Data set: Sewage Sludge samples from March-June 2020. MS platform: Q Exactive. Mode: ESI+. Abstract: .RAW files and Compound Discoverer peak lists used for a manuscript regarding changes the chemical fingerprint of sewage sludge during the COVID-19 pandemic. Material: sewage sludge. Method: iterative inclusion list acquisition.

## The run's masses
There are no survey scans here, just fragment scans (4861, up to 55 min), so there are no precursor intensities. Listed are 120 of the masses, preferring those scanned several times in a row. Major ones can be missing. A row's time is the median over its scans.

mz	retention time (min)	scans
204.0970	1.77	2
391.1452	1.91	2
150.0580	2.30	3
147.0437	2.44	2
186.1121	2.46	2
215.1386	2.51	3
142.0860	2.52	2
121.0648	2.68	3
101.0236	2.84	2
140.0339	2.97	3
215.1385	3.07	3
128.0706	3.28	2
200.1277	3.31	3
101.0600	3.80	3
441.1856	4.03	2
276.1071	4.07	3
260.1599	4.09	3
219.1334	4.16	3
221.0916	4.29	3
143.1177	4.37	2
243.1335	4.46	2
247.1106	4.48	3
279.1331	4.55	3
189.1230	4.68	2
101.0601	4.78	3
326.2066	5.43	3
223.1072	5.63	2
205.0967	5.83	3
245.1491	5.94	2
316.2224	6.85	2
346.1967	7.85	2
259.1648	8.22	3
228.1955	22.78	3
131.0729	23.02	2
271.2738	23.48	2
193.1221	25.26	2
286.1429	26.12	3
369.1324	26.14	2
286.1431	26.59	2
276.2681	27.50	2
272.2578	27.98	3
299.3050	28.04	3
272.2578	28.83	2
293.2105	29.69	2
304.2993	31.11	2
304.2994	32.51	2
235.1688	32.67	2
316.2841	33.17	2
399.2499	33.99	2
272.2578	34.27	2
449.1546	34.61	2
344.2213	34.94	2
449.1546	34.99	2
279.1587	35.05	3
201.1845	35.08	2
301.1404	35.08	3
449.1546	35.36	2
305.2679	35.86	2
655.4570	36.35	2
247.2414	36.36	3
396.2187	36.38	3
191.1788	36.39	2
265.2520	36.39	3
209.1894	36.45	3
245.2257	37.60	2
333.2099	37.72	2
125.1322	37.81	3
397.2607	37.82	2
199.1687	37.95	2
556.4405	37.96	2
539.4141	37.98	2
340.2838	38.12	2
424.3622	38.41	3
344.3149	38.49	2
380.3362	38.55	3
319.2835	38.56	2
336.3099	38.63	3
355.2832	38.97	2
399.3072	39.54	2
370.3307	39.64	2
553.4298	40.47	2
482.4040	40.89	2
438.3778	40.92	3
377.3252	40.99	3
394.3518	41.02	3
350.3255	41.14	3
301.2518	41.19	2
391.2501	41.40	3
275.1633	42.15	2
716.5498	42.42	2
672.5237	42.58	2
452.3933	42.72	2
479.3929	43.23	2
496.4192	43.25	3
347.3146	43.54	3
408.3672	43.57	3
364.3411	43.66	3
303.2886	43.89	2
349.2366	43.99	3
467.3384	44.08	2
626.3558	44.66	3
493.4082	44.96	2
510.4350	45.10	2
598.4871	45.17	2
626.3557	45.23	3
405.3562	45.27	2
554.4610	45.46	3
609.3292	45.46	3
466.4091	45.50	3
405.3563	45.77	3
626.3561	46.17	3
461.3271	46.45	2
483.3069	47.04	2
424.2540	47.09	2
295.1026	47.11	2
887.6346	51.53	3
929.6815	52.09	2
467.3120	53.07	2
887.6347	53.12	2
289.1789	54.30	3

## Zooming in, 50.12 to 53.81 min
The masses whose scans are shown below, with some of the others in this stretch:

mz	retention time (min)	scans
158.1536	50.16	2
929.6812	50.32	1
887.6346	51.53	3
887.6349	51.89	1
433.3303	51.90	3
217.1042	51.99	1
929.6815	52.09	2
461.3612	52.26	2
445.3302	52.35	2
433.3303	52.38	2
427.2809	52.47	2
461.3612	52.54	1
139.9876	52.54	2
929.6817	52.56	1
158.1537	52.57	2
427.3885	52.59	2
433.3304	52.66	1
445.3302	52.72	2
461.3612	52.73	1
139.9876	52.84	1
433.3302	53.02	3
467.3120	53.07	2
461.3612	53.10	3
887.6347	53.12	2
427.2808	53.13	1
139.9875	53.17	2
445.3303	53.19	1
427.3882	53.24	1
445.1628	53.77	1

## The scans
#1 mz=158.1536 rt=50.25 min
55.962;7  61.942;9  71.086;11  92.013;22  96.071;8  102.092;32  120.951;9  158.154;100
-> C9H20NO+; most likely C9H19NO as [M+H]+. No structure assigned.

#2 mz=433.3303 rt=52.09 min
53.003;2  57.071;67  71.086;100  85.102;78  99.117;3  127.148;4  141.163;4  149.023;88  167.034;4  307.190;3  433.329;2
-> C27H45O4+; most likely C27H44O4 as [M+H]+. No structure assigned. Estimated probability 0.92.
Assigned peaks:
  m/z 57.071 C4H9+
  m/z 71.086 C5H11+
  m/z 85.102 C6H13+
  m/z 149.023 C8H5O3+
  m/z 167.034 C8H7O4+
  m/z 433.329 C27H45O4+ precursor
Candidates for C27H44O4 [M+H]+, with the chance of each:
  CC(C)CCCCCCCOC(=O)c1ccccc1C(=O)OCCCCCCC(C)C 0.14
  2-O-decyl 1-O-nonyl benzene-1,2-dicarboxylate, CCCCCCCCCCOC(=O)c1ccccc1C(=O)OCCCCCCCCC 0.09
  not listed 0.77

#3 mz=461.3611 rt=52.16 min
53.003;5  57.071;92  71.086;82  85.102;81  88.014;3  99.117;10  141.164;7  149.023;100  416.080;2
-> [M+H]+ of C29H48O4; a weak lead is CC(C)CCCCCCCCOC(=O)c1ccccc1C(=O)OCCCCCCCC(C)C or something close to it. Estimated probability 0.51.
Assigned peaks:
  m/z 53.003 C3HO+
  m/z 57.071 C4H9+
  m/z 71.086 C5H11+
  m/z 85.102 C6H13+
  m/z 99.117 C7H15+
  m/z 141.164 C10H21+
  m/z 149.023 C8H5O3+
Candidates for C29H48O4 [M+H]+, with the chance of each:
  CC(C)CCCCCCCCOC(=O)c1ccccc1C(=O)OCCCCCCCC(C)C 0.16
  1-O-decyl 2-O-undecyl benzene-1,2-dicarboxylate, CCCCCCCCCCCOC(=O)c1ccccc1C(=O)OCCCCCCCCCC 0.08
  CC(C)CCCCCCCCCCOC(=O)c1ccccc1C(=O)OCCCCCC(C)C 0.05
  1-O-decyl 2-O-(9-methyldecyl) benzene-1,2-dicarboxylate, CCCCCCCCCCOC(=O)c1ccccc1C(=O)OCCCCCCCCC(C)C 0.04
  2-O-(8-methylnonyl) 1-O-undecyl benzene-1,2-dicarboxylate, CCCCCCCCCCCOC(=O)c1ccccc1C(=O)OCCCCCCCC(C)C 0.03
  not listed 0.64

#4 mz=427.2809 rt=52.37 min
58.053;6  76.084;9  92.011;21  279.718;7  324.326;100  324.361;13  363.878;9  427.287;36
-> The ion is C25H40NaO4+. Another ion of the same compound would help confirm this. Much of the strong signal is not assigned to this ion.

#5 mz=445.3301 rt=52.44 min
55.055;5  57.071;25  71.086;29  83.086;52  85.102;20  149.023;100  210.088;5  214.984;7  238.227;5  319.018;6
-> C28H45O4+; most likely C28H44O4 as [M+H]+. No structure assigned. Estimated probability 0.85.
Assigned peaks:
  m/z 55.055 C4H7+
  m/z 57.071 C4H9+
  m/z 71.086 C5H11+
  m/z 83.086 C6H11+
  m/z 85.102 C6H13+
  m/z 149.023 C8H5O3+

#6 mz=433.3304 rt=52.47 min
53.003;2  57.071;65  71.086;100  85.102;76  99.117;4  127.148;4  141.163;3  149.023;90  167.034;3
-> C27H45O4+; most likely C27H44O4 as [M+H]+. No structure assigned. Estimated probability 0.92.
Assigned peaks:
  m/z 57.071 C4H9+
  m/z 71.086 C5H11+
  m/z 85.102 C6H13+
  m/z 99.117 C7H15+
  m/z 149.023 C8H5O3+
Candidates for C27H44O4 [M+H]+, with the chance of each:
  CC(C)CCCCCCCOC(=O)c1ccccc1C(=O)OCCCCCCC(C)C 0.14
  2-O-decyl 1-O-nonyl benzene-1,2-dicarboxylate, CCCCCCCCCCOC(=O)c1ccccc1C(=O)OCCCCCCCCC 0.09
  not listed 0.77

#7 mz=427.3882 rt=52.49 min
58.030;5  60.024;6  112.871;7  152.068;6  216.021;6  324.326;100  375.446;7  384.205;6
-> Best ion formula, uncertain: C25H51N2O3+.

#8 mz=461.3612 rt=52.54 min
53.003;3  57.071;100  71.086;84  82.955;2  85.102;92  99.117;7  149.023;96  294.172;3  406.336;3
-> [M+H]+ of C29H48O4; a weak lead is CC(C)CCCCCCCCOC(=O)c1ccccc1C(=O)OCCCCCCCC(C)C or something close to it. Estimated probability 0.51.
Assigned peaks:
  m/z 57.071 C4H9+
  m/z 71.086 C5H11+
  m/z 85.102 C6H13+
  m/z 99.117 C7H15+
  m/z 149.023 C8H5O3+
Candidates for C29H48O4 [M+H]+, with the chance of each:
  CC(C)CCCCCCCCOC(=O)c1ccccc1C(=O)OCCCCCCCC(C)C 0.16
  1-O-decyl 2-O-undecyl benzene-1,2-dicarboxylate, CCCCCCCCCCCOC(=O)c1ccccc1C(=O)OCCCCCCCCCC 0.08
  CC(C)CCCCCCCCCCOC(=O)c1ccccc1C(=O)OCCCCCC(C)C 0.05
  1-O-decyl 2-O-(9-methyldecyl) benzene-1,2-dicarboxylate, CCCCCCCCCCOC(=O)c1ccccc1C(=O)OCCCCCCCCC(C)C 0.04
  2-O-(8-methylnonyl) 1-O-undecyl benzene-1,2-dicarboxylate, CCCCCCCCCCCOC(=O)c1ccccc1C(=O)OCCCCCCCC(C)C 0.03
  not listed 0.64

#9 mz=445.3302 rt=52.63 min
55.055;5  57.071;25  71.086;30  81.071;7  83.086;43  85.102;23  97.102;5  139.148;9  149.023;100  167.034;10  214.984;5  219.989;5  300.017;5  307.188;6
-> C28H45O4+; most likely C28H44O4 as [M+H]+. No structure assigned. Estimated probability 0.86.
Assigned peaks:
  m/z 55.055 C4H7+
  m/z 57.071 C4H9+
  m/z 71.086 C5H11+
  m/z 81.071 C6H9+
  m/z 83.086 C6H11+
  m/z 85.102 C6H13+
  m/z 97.102 C7H13+
  m/z 139.148 C10H19+
  m/z 149.023 C8H5O3+
  m/z 167.034 C8H7O4+

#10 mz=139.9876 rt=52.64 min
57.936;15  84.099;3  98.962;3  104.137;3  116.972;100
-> Reads as inorganic or metal-containing ion. Estimated probability 0.80.

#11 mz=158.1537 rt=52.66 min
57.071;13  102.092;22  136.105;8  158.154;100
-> C9H20NO+; most likely C9H19NO as [M+H]+. No structure assigned. This scan alone may not settle the call. Estimated probability 0.85.
Assigned peaks:
  m/z 57.071 C4H9+
  m/z 102.092 C5H12NO+ (loss of C4H8)
  m/z 158.154 C9H20NO+ precursor
Candidates for C9H19NO [M+H]+, with the chance of each:
  N,N-dibutylformamide, CCCCN(C=O)CCCC 0.31
  N-tert-butyl-2,2-dimethylpropanamide, CC(C)(C)NC(=O)C(C)(C)C 0.03
  not listed 0.66

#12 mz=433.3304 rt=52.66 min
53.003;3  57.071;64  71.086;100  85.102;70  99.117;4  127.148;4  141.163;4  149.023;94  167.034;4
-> C27H45O4+; most likely C27H44O4 as [M+H]+. No structure assigned. Estimated probability 0.92.
Assigned peaks:
  m/z 57.071 C4H9+
  m/z 71.086 C5H11+
  m/z 85.102 C6H13+
  m/z 149.023 C8H5O3+
Candidates for C27H44O4 [M+H]+, with the chance of each:
  CC(C)CCCCCCCOC(=O)c1ccccc1C(=O)OCCCCCCC(C)C 0.14
  2-O-decyl 1-O-nonyl benzene-1,2-dicarboxylate, CCCCCCCCCCOC(=O)c1ccccc1C(=O)OCCCCCCCCC 0.09
  not listed 0.77

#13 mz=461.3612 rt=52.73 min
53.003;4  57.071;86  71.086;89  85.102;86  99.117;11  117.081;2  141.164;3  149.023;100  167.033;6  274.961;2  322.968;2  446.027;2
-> [M+H]+ of C29H48O4; a weak lead is CC(C)CCCCCCCCOC(=O)c1ccccc1C(=O)OCCCCCCCC(C)C or something close to it. Estimated probability 0.51. Class: Benzene and substituted derivatives.
Assigned peaks:
  m/z 57.071 C4H9+
  m/z 71.086 C5H11+
  m/z 85.102 C6H13+
  m/z 99.117 C7H15+
  m/z 149.023 C8H5O3+
Candidates for C29H48O4 [M+H]+, with the chance of each:
  CC(C)CCCCCCCCOC(=O)c1ccccc1C(=O)OCCCCCCCC(C)C 0.16
  1-O-decyl 2-O-undecyl benzene-1,2-dicarboxylate, CCCCCCCCCCCOC(=O)c1ccccc1C(=O)OCCCCCCCCCC 0.08
  CC(C)CCCCCCCCCCOC(=O)c1ccccc1C(=O)OCCCCCC(C)C 0.05
  1-O-decyl 2-O-(9-methyldecyl) benzene-1,2-dicarboxylate, CCCCCCCCCCOC(=O)c1ccccc1C(=O)OCCCCCCCCC(C)C 0.04
  2-O-(8-methylnonyl) 1-O-undecyl benzene-1,2-dicarboxylate, CCCCCCCCCCCOC(=O)c1ccccc1C(=O)OCCCCCCCC(C)C 0.03
  not listed 0.64

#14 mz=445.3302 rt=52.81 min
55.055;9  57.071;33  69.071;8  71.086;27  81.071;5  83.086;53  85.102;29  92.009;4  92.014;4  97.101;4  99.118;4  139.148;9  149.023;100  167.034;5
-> C28H45O4+; most likely C28H44O4 as [M+H]+. No structure assigned. Estimated probability 0.86.
Assigned peaks:
  m/z 55.055 C4H7+
  m/z 57.071 C4H9+
  m/z 69.071 C5H9+
  m/z 71.086 C5H11+
  m/z 81.071 C6H9+
  m/z 83.086 C6H11+
  m/z 85.102 C6H13+
  m/z 97.101 C7H13+
  m/z 99.118 C7H15+
  m/z 139.148 C10H19+
  m/z 149.023 C8H5O3+
  m/z 167.034 C8H7O4+

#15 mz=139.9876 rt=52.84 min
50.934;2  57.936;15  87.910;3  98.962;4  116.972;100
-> Reads as inorganic or metal-containing ion. Estimated probability 0.80.

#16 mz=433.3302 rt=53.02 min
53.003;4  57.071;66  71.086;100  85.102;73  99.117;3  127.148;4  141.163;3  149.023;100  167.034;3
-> C27H45O4+; most likely C27H44O4 as [M+H]+. No structure assigned. Estimated probability 0.92.
Assigned peaks:
  m/z 57.071 C4H9+
  m/z 71.086 C5H11+
  m/z 85.102 C6H13+
  m/z 149.023 C8H5O3+
Candidates for C27H44O4 [M+H]+, with the chance of each:
  CC(C)CCCCCCCOC(=O)c1ccccc1C(=O)OCCCCCCC(C)C 0.14
  2-O-decyl 1-O-nonyl benzene-1,2-dicarboxylate, CCCCCCCCCCOC(=O)c1ccccc1C(=O)OCCCCCCCCC 0.09
  not listed 0.77

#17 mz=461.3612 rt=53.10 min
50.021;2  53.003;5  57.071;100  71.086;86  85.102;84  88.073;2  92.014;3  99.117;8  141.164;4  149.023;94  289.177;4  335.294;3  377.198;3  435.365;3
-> [M+H]+ of C29H48O4; a weak lead is CC(C)CCCCCCCCOC(=O)c1ccccc1C(=O)OCCCCCCCC(C)C or something close to it. Estimated probability 0.51.
Assigned peaks:
  m/z 53.003 C3HO+
  m/z 57.071 C4H9+
  m/z 71.086 C5H11+
  m/z 85.102 C6H13+
  m/z 99.117 C7H15+
  m/z 141.164 C10H21+
  m/z 149.023 C8H5O3+
Candidates for C29H48O4 [M+H]+, with the chance of each:
  CC(C)CCCCCCCCOC(=O)c1ccccc1C(=O)OCCCCCCCC(C)C 0.16
  1-O-decyl 2-O-undecyl benzene-1,2-dicarboxylate, CCCCCCCCCCCOC(=O)c1ccccc1C(=O)OCCCCCCCCCC 0.08
  CC(C)CCCCCCCCCCOC(=O)c1ccccc1C(=O)OCCCCCC(C)C 0.05
  1-O-decyl 2-O-(9-methyldecyl) benzene-1,2-dicarboxylate, CCCCCCCCCCOC(=O)c1ccccc1C(=O)OCCCCCCCCC(C)C 0.04
  2-O-(8-methylnonyl) 1-O-undecyl benzene-1,2-dicarboxylate, CCCCCCCCCCCOC(=O)c1ccccc1C(=O)OCCCCCCCC(C)C 0.03
  not listed 0.64

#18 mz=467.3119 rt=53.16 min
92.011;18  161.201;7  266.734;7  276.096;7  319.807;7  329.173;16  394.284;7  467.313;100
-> C28H44NaO4+; most likely C28H44O4 as [M+Na]+. No structure assigned. Another ion of the same compound would help confirm this. Estimated probability 0.80.
Assigned peaks:
  m/z 329.173 C18H26NaO4+
  m/z 394.284 C25H39NaO2+•
  m/z 467.313 C28H44NaO4+ precursor

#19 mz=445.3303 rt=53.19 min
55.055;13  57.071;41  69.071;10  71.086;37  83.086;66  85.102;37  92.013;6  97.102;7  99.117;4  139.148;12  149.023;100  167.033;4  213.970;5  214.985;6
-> C28H45O4+; most likely C28H44O4 as [M+H]+. No structure assigned. Estimated probability 0.86.
Assigned peaks:
  m/z 55.055 C4H7+
  m/z 57.071 C4H9+
  m/z 69.071 C5H9+
  m/z 71.086 C5H11+
  m/z 83.086 C6H11+
  m/z 85.102 C6H13+
  m/z 97.102 C7H13+
  m/z 99.117 C7H15+
  m/z 139.148 C10H19+
  m/z 149.023 C8H5O3+

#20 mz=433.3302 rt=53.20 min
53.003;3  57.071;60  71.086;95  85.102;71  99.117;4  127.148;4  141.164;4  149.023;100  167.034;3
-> C27H45O4+; most likely C27H44O4 as [M+H]+. No structure assigned. Estimated probability 0.92.
Assigned peaks:
  m/z 57.071 C4H9+
  m/z 71.086 C5H11+
  m/z 85.102 C6H13+
  m/z 127.148 C9H19+
  m/z 141.164 C10H21+
  m/z 149.023 C8H5O3+
Candidates for C27H44O4 [M+H]+, with the chance of each:
  CC(C)CCCCCCCOC(=O)c1ccccc1C(=O)OCCCCCCC(C)C 0.14
  2-O-decyl 1-O-nonyl benzene-1,2-dicarboxylate, CCCCCCCCCCOC(=O)c1ccccc1C(=O)OCCCCCCCCC 0.09
  not listed 0.77

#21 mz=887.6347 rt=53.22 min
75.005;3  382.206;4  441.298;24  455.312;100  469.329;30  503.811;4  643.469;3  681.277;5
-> The ion is C54H88NaO8+. Another ion of the same compound would help confirm this.

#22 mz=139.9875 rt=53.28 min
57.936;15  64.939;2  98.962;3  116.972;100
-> Reads as inorganic or metal-containing ion. Estimated probability 0.80.

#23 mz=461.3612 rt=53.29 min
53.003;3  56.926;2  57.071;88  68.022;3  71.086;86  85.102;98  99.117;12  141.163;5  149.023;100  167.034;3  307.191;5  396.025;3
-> [M+H]+ of C29H48O4; a weak lead is CC(C)CCCCCCCCOC(=O)c1ccccc1C(=O)OCCCCCCCC(C)C or something close to it. Estimated probability 0.51.
Assigned peaks:
  m/z 57.071 C4H9+
  m/z 71.086 C5H11+
  m/z 85.102 C6H13+
  m/z 99.117 C7H15+
  m/z 141.163 C10H21+
  m/z 149.023 C8H5O3+
  m/z 307.191 C18H27O4+
Candidates for C29H48O4 [M+H]+, with the chance of each:
  CC(C)CCCCCCCCOC(=O)c1ccccc1C(=O)OCCCCCCCC(C)C 0.16
  1-O-decyl 2-O-undecyl benzene-1,2-dicarboxylate, CCCCCCCCCCCOC(=O)c1ccccc1C(=O)OCCCCCCCCCC 0.08
  CC(C)CCCCCCCCCCOC(=O)c1ccccc1C(=O)OCCCCCC(C)C 0.05
  1-O-decyl 2-O-(9-methyldecyl) benzene-1,2-dicarboxylate, CCCCCCCCCCOC(=O)c1ccccc1C(=O)OCCCCCCCCC(C)C 0.04
  2-O-(8-methylnonyl) 1-O-undecyl benzene-1,2-dicarboxylate, CCCCCCCCCCCOC(=O)c1ccccc1C(=O)OCCCCCCCC(C)C 0.03
  not listed 0.64

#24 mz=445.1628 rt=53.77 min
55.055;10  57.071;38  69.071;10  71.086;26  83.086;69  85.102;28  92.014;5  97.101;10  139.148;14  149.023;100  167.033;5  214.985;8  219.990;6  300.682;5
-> Small ions: 139.148 C10H19+, 97.101 C7H13+, 85.102 C6H13+, 83.086 C6H11+. No formula scored well. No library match.

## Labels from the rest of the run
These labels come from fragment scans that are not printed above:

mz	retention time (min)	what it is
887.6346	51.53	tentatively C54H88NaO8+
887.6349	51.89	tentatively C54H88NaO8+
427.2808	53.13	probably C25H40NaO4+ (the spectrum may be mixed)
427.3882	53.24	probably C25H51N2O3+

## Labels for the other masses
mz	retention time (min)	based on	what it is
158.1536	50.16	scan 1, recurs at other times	probably C9H19NO [M+H]+ (perhaps background, or a peak's tail)
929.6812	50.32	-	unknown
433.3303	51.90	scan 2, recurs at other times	probably C27H44O4 [M+H]+ (perhaps background, or a peak's tail)
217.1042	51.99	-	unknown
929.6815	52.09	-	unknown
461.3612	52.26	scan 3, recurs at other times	tentatively CC(C)CCCCCCCCOC(=O)c1ccccc1C(=O)OCCCCCCCC(C)C or an isomer, C29H48O4 [M+H]+, usually a lab contaminant (perhaps background, or a peak's tail)
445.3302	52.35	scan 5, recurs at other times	probably C28H44O4 [M+H]+ (perhaps background, or a peak's tail)
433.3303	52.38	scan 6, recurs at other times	probably C27H44O4 [M+H]+ (perhaps background, or a peak's tail)
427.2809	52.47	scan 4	probably C25H40NaO4+ (the spectrum may be mixed)
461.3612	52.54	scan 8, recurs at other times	tentatively CC(C)CCCCCCCCOC(=O)c1ccccc1C(=O)OCCCCCCCC(C)C or an isomer, C29H48O4 [M+H]+, usually a lab contaminant (perhaps background, or a peak's tail)
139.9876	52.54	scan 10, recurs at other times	probably an inorganic or metal-containing ion (perhaps background, or a peak's tail)
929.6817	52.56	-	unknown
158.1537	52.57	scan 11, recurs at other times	probably C9H19NO [M+H]+ (perhaps background, or a peak's tail)
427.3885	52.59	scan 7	tentatively C25H51N2O3+
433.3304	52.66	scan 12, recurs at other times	probably C27H44O4 [M+H]+ (perhaps background, or a peak's tail)
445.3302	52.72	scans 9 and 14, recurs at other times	probably C28H44O4 [M+H]+ (perhaps background, or a peak's tail)
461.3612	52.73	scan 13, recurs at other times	tentatively CC(C)CCCCCCCCOC(=O)c1ccccc1C(=O)OCCCCCCCC(C)C or an isomer, C29H48O4 [M+H]+, usually a lab contaminant (perhaps background, or a peak's tail)
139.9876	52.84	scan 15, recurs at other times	probably an inorganic or metal-containing ion (perhaps background, or a peak's tail)
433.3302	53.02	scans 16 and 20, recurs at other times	probably C27H44O4 [M+H]+ (perhaps background, or a peak's tail)
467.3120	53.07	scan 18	probably C28H44O4 [M+Na]+
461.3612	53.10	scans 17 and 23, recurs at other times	tentatively CC(C)CCCCCCCCOC(=O)c1ccccc1C(=O)OCCCCCCCC(C)C or an isomer, C29H48O4 [M+H]+, usually a lab contaminant (perhaps background, or a peak's tail)
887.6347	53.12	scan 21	probably C54H88NaO8+
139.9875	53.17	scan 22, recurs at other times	probably an inorganic or metal-containing ion (perhaps background, or a peak's tail)
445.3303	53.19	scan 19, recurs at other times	probably C28H44O4 [M+H]+ (perhaps background, or a peak's tail)
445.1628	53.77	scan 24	unknown